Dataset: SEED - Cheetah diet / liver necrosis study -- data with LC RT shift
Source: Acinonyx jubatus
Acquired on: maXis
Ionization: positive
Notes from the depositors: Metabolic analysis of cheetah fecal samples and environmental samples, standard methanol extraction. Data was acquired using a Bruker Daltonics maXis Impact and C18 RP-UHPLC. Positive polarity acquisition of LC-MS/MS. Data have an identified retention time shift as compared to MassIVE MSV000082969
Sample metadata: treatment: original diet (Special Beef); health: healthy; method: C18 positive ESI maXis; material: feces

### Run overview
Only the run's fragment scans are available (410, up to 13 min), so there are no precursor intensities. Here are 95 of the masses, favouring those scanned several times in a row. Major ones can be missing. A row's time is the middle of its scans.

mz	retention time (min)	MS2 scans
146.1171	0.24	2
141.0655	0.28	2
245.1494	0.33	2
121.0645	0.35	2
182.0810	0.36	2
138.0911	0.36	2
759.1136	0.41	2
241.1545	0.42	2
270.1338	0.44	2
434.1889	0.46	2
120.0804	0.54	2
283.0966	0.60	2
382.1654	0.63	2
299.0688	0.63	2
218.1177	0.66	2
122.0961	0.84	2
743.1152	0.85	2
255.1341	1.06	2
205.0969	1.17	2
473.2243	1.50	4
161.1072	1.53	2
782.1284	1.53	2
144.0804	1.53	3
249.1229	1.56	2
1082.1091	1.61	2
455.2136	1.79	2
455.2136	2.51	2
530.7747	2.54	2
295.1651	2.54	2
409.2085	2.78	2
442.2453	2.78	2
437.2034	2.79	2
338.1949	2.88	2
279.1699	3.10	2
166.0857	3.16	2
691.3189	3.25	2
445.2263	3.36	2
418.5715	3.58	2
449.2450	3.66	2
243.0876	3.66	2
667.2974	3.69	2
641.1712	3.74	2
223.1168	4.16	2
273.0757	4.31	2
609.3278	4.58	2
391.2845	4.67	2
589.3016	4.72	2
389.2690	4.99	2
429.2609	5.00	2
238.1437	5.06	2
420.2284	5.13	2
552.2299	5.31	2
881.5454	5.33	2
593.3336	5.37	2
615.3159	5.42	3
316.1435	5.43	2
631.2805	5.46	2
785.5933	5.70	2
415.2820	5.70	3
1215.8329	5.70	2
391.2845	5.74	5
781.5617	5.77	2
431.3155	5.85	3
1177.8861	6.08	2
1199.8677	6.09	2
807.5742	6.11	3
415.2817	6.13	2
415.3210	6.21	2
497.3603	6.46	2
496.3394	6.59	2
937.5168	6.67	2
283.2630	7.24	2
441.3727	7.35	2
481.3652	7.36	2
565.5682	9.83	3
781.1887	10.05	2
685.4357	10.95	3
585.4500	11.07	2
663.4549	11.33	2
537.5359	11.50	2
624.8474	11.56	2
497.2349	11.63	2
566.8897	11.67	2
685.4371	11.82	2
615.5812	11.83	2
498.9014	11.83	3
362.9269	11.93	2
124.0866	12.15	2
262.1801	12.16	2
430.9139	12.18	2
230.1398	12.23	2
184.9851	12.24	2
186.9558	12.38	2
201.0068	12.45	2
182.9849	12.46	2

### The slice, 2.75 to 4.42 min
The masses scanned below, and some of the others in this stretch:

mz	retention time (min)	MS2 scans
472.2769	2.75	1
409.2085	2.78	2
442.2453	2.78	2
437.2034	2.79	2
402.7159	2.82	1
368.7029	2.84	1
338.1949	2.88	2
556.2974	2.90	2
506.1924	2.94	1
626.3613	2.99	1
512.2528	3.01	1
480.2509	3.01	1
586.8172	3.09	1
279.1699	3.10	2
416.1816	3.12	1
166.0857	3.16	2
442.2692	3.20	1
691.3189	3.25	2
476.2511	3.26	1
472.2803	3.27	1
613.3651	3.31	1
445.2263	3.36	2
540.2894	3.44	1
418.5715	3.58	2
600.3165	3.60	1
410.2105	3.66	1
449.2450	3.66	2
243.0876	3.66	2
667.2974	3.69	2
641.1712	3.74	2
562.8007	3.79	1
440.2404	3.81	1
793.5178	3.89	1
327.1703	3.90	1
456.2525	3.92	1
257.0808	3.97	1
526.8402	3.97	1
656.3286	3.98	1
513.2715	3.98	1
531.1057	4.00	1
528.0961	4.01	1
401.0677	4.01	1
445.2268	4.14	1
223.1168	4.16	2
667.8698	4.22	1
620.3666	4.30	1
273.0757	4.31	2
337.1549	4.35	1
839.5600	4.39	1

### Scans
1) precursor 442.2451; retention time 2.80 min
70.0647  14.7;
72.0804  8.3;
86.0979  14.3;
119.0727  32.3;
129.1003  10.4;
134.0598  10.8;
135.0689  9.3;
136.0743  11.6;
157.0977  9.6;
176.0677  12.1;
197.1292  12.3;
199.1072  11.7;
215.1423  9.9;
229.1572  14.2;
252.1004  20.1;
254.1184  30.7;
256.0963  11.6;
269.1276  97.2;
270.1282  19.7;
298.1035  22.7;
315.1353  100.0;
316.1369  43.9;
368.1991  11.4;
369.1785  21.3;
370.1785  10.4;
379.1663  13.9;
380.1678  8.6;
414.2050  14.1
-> By mass alone: 72.0804 C4H10N+, 70.0647 C4H8N+. No formula scored well. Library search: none.

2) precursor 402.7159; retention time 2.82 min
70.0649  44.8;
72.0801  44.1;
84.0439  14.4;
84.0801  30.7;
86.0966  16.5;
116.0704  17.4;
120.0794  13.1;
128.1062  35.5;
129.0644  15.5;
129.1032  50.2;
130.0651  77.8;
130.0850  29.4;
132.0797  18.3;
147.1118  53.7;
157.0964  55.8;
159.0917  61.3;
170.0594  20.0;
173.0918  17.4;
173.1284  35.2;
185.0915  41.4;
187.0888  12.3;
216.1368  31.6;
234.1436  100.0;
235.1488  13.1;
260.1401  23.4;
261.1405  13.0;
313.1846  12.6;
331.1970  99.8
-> By mass alone: 147.1118 C6H15N2O2+, 132.0797 C9H10N+, 130.0651 C9H8N+, 116.0704 C5H10NO2+, 86.0966 C5H12N+, 84.0801 C5H10N+, 84.0439 C4H6NO+, 72.0801 C4H10N+, 70.0649 C4H8N+. Commonly read as 130.0651 (indole methylene), 86.0966 (leucine or isoleucine immonium), 84.0801 (lysine or pipecolate immonium), though other structures fit. No formula scored well. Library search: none.

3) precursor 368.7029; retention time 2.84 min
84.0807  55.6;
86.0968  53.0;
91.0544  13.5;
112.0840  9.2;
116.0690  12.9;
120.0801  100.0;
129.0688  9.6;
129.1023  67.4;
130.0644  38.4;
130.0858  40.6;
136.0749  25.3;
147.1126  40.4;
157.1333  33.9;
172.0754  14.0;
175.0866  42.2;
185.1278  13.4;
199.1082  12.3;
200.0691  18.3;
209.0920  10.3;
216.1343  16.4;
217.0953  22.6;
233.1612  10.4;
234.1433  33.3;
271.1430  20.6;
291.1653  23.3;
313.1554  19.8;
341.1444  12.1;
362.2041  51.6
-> By mass alone: 157.1333 C8H17N2O+, 130.0644 C9H8N+, 129.1023 C6H13N2O+, 129.0688 C10H9+, 120.0801 C8H10N+, 91.0544 C7H7+, 86.0968 C5H12N+, 84.0807 C5H10N+. Commonly read as 130.0644 (indole methylene), 120.0801 (phenylalanine immonium), 86.0968 (leucine or isoleucine immonium), though other structures fit. No formula scored well. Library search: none.

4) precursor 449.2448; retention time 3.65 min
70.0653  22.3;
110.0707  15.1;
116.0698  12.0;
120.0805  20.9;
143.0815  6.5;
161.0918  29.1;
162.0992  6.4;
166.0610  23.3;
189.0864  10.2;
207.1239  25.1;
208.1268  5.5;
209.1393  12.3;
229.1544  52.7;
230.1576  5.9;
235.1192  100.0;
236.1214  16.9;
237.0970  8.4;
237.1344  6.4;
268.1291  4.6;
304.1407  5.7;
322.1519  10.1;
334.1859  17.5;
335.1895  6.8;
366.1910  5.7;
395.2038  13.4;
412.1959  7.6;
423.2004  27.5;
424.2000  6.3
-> Reads as magnesium adduct ion (MgC17H37N4O8+).

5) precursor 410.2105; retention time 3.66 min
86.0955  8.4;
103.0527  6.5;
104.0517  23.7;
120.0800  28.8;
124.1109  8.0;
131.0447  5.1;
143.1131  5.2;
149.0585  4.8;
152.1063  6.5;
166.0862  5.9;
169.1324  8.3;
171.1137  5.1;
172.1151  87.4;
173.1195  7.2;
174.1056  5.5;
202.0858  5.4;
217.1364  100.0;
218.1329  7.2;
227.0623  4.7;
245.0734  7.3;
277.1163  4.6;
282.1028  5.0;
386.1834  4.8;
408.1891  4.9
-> Likely formula C20H31N3O4S ([M+H]+, ion C20H32N3O4S+). Likely class: Polypeptides.
Peak formulas, by exact mass:
- 277.1163: C14H17N2O4+
- 217.1364: C10H21N2OS+
- 202.0858: C12H12NO2+
- 174.1056: C7H16N3S+
- 172.1151: C9H18NS+
- 169.1324: C9H17N2O+
- 166.0862: C9H12NO2+
- 152.1063: C9H14NO+
- 149.0585: C9H9O2+
- 131.0447: C4H7N2O3+
- 124.1109: C8H14N+
- 120.0800: C8H10N+
- 104.0517: C4H10NS+
- 86.0955: C5H12N+

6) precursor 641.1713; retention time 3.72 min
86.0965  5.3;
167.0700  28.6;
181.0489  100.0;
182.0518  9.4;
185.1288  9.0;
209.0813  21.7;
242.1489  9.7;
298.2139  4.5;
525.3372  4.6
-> Likely formula C28H32O17 ([M+H]+, ion C28H33O17+). Another ion of the same compound would help confirm this.
Peak formulas, by exact mass:
- 209.0813: C11H13O4+
- 181.0489: C9H9O4+
- 167.0700: C9H11O3+

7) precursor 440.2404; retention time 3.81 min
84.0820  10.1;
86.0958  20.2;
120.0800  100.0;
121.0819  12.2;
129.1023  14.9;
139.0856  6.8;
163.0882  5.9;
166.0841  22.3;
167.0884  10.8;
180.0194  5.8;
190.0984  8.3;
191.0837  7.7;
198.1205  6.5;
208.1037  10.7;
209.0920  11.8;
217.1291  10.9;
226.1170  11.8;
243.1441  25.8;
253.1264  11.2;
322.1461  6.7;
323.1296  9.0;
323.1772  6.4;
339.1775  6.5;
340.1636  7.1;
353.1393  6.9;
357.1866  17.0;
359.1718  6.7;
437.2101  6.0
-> By mass alone: 129.1023 C6H13N2O+, 120.0800 C8H10N+, 86.0958 C5H12N+. Commonly read as 120.0800 (phenylalanine immonium), 86.0958 (leucine or isoleucine immonium), though other structures fit. No formula scored well. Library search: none.

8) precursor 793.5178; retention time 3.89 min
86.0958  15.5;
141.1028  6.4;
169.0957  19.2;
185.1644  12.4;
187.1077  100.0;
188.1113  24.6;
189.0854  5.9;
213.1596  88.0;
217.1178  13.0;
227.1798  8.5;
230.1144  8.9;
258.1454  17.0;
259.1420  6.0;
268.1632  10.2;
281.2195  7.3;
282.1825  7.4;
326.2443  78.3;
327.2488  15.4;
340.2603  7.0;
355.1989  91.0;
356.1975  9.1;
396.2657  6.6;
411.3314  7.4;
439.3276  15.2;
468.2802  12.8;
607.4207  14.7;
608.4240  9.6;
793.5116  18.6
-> Tentative composition C39H69N8O9+.
Peak formulas, by exact mass:
- 793.5116: C39H69N8O9+ precursor
- 468.2802: C22H38N5O6+
- 411.3314: C22H43N4O3+
- 281.2195: C12H25N8+
- 230.1144: C10H12N7+
- 227.1798: C17H23+
- 213.1596: C11H21N2O2+
- 187.1077: C8H15N2O3+
- 185.1644: C10H21N2O+
- 169.0957: C6H11N5O+•
- 86.0958: C5H12N+

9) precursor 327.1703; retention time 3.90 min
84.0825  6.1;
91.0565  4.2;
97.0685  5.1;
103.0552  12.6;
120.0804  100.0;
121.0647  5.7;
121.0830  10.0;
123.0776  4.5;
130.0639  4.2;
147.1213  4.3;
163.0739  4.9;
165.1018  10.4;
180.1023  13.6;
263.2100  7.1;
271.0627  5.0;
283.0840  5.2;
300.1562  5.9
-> By mass alone: 121.0647 C8H9O+, 120.0804 C8H10N+. Commonly read as 120.0804 (phenylalanine immonium), though other structures fit. No formula scored well. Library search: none.

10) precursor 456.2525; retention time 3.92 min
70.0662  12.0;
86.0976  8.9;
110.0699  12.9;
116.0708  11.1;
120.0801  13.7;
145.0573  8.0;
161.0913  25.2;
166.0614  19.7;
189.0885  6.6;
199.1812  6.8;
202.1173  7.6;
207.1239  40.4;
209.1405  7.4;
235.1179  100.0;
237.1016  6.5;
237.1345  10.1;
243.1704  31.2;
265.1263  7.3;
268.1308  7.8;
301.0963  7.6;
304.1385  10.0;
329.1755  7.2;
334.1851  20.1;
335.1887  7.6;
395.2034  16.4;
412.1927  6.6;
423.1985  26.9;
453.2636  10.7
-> By mass alone: 161.0913 C6H13N2O3+, 120.0801 C8H10N+, 116.0708 C5H10NO2+. No formula scored well. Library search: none.

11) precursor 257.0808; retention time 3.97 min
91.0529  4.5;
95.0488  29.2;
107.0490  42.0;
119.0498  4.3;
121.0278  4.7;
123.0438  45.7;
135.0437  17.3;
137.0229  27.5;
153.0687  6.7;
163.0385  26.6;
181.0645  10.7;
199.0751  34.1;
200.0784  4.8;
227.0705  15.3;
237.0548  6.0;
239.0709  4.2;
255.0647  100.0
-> [M+H]+ of C15H12O4, probably Dihydrodaidzein, O=C1c2ccc(O)cc2OCC1c1ccc(O)cc1. Likely class: Isoflavonoids.
Peak formulas, by exact mass:
- 239.0709: C15H11O3+ (loss of H2O)
- 227.0705: C14H11O3+ (loss of CH2O)
- 199.0751: C13H11O2+ (loss of C2H2O2)
- 181.0645: C13H9O+ (loss of C2H4O3)
- 163.0385: C9H7O3+ (*C1COc2cc(O)ccc2C1=O)
- 153.0687: C12H9+
- 137.0229: C7H5O3+
- 135.0437: C8H7O2+
- 123.0438: C7H7O2+
- 121.0278: C7H5O2+
- 119.0498: C8H7O+
- 107.0490: C7H7O+
- 95.0488: C6H7O+ (*c1ccc(O)cc1)
Candidates for C15H12O4 [M+H]+, with the chance of each:
- 78% Dihydrodaidzein, O=C1c2ccc(O)cc2OCC1c1ccc(O)cc1
- 4% isoliquiritigenin, O=C(C=Cc1ccc(O)cc1)c1ccc(O)cc1O
- 3% 5-hydroxy-3-(4-hydroxyphenyl)-2,3-dihydrochromen-4-one, O=C1c2c(O)cccc2OCC1c1ccc(O)cc1
- 15% other

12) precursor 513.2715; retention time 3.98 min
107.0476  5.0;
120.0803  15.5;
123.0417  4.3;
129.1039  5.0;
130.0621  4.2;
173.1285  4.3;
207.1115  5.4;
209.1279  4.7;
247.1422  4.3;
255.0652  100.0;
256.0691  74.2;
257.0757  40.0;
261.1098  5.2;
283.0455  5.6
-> Likely formula C26H41NO7S ([M+H]+, ion C26H42NO7S+). What was isolated is the M+1 isotope of that ion.

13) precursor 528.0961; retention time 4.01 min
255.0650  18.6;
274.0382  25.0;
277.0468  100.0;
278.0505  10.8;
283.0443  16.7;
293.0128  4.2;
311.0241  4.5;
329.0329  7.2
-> Ranked ion formulas (unconfirmed): C19H23NNaO15+ 0.19. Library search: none.

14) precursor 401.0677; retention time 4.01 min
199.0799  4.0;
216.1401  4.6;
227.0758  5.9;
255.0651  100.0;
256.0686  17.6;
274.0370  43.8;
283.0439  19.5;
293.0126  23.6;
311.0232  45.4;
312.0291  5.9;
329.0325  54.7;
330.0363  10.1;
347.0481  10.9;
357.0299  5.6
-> Likely siloxane background ion. A better scan would help confirm this.

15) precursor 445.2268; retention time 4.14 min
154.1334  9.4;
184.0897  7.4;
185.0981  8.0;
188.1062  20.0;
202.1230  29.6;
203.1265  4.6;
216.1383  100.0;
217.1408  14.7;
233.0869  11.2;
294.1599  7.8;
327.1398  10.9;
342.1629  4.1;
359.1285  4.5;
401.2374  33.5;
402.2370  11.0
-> Precursor loses CO2 to 401.2374. Ranked ion formulas (unconfirmed): C23H33N4O3S+ 0.16. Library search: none.

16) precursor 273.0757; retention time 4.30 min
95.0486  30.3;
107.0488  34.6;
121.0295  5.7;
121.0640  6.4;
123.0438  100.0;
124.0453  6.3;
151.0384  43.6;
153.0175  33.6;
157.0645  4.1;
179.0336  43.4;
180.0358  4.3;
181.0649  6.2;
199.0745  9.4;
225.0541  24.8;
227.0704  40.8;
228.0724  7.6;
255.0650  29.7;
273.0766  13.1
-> [M+H]+ of C15H12O5; best candidate, uncertain: BIDD:ER0071, O=C1c2c(O)cc(O)cc2OCC1c1ccc(O)cc1. Likely class: Isoflavonoids.
Peak formulas, by exact mass:
- 273.0766: C15H13O5+ precursor
- 255.0650: C15H11O4+ (loss of H2O)
- 227.0704: C14H11O3+ (loss of CH2O2)
- 225.0541: C14H9O3+ (loss of CH4O2)
- 199.0745: C13H11O2+ (loss of C2H2O3)
- 181.0649: C13H9O+ (loss of C2H4O4)
- 179.0336: C9H7O4+ (loss of C6H6O)
- 157.0645: C11H9O+
- 153.0175: C7H5O4+
- 151.0384: C8H7O3+
- 123.0438: C7H7O2+
- 121.0640: C8H9O+
- 107.0488: C7H7O+
- 95.0486: C6H7O+
Candidates for C15H12O5 [M+H]+, with the chance of each:
- 51% BIDD:ER0071, O=C1c2c(O)cc(O)cc2OCC1c1ccc(O)cc1
- 18% 6-Hydroxydihydrodaidzein, O=C1c2cc(O)c(O)cc2OCC1c1ccc(O)cc1
- 5% 8-Hydroxydihydrodaidzein, O=C1c2ccc(O)c(O)c2OCC1c1ccc(O)cc1
- 4% 7,8-dihydroxy-3-(4-hydroxyphenyl)-3,4-dihydrochromen-2-one, O=C1Oc2c(ccc(O)c2O)CC1c1ccc(O)cc1
- 22% other

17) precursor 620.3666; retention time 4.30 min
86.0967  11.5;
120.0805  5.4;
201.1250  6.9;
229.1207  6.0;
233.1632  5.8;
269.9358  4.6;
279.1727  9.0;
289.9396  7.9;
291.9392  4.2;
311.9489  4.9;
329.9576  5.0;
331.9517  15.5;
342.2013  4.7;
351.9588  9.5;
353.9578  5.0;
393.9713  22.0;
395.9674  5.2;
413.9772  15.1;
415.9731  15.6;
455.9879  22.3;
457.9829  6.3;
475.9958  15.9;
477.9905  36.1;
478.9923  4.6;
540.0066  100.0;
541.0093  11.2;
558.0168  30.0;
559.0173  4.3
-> Likely formula C31H49N5O8 ([M+H]+, ion C31H50N5O8+). Some main peaks are unassigned, so the spectrum may be mixed.

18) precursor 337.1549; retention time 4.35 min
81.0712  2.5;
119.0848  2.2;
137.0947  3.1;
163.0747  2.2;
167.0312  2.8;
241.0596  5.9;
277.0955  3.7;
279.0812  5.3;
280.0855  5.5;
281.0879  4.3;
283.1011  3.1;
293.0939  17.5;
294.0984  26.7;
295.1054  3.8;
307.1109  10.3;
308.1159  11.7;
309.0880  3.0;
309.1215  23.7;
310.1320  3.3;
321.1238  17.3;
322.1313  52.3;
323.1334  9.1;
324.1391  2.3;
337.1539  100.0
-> Likely formula C20H20N2O3 ([M+H]+, ion C20H21N2O3+).
Peak formulas, by exact mass:
- 337.1539: C20H21N2O3+ precursor
- 322.1313: C19H18N2O3+•
- 321.1238: C19H17N2O3+ (loss of CH4)
- 309.1215: C18H17N2O3+ (loss of C2H4)
- 308.1159: C18H16N2O3+•
- 295.1054: C17H15N2O3+ (loss of C3H6)
- 294.0984: C17H14N2O3+•
- 277.0955: C17H13N2O2+ (loss of C3H8O)
- 241.0596: C13H9N2O3+ (loss of C7H12)
- 163.0747: C10H11O2+
- 137.0947: C9H13O+
- 119.0848: C9H11+

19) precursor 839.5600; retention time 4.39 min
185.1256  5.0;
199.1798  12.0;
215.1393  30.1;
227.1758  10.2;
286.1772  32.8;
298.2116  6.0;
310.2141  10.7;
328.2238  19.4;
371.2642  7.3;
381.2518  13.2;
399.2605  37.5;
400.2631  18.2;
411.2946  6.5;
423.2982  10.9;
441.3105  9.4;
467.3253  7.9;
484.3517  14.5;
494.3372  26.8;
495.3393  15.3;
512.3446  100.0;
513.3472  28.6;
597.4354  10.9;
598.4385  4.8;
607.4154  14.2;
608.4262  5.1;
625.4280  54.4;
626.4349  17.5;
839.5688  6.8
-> Tentative composition C48H80NaO10+. A better scan would help confirm this.
Peak formulas, by exact mass:
- 839.5688: C48H80NaO10+ precursor
- 512.3446: C30H49NaO5+•
- 441.3105: C30H42NaO+
- 411.2946: C20H43O8+
- 310.2141: C18H30O4+•
- 215.1393: C13H20NaO+
Candidates for C24H40O5 [2M+Na]+, with the chance of each:
- 11% cholic acid, CC(CCC(=O)O)C1CCC2C3C(O)CC4CC(O)CCC4(C)C3CC(O)C12C
- 3% 3a,4b,12a-Trihydroxy-5b-cholanoic acid, CC(CCC(=O)O)C1CCC2C3CCC4C(O)C(O)CCC4(C)C3CC(O)C12C
- 86% other

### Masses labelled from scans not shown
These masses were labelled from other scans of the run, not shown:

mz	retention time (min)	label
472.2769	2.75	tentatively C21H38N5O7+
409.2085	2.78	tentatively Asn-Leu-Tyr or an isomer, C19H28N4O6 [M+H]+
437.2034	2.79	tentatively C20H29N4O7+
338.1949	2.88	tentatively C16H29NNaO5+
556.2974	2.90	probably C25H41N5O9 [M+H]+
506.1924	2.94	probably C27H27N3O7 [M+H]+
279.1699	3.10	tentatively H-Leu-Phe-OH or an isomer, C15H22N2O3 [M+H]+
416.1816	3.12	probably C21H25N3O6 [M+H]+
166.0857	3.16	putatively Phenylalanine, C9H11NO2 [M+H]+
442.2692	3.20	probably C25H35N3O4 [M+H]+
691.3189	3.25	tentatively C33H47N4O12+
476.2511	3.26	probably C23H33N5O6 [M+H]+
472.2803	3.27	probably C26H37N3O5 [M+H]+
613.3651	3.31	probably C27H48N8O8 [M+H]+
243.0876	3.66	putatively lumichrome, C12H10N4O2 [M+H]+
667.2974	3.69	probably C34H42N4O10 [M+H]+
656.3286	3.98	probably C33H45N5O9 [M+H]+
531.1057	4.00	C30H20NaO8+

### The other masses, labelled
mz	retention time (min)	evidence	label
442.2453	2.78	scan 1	unassigned
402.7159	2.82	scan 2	unassigned
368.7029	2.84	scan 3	unassigned
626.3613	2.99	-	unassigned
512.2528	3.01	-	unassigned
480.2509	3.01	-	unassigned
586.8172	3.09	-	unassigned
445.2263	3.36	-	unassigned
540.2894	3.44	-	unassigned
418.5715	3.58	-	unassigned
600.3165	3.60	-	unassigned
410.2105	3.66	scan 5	probably C20H31N3O4S [M+H]+
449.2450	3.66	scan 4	probably a magnesium adduct ion
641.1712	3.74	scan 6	probably C28H32O17 [M+H]+
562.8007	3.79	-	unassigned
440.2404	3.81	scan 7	unassigned
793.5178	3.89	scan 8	tentatively C39H69N8O9+
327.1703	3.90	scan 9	unassigned
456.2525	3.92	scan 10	unassigned
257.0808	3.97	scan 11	likely Dihydrodaidzein, C15H12O4 [M+H]+
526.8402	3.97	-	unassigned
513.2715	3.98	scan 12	perhaps an isotope peak of C26H42NO7S+
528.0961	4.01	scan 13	unassigned
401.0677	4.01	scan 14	probably a siloxane background ion
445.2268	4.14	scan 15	unassigned
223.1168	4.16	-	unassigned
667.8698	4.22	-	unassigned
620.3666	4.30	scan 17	probably C31H49N5O8 [M+H]+ (the spectrum may be mixed)
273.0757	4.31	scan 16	tentatively BIDD:ER0071, C15H12O5 [M+H]+
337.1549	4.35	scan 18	probably C20H20N2O3 [M+H]+
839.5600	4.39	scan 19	tentatively C48H80NaO10+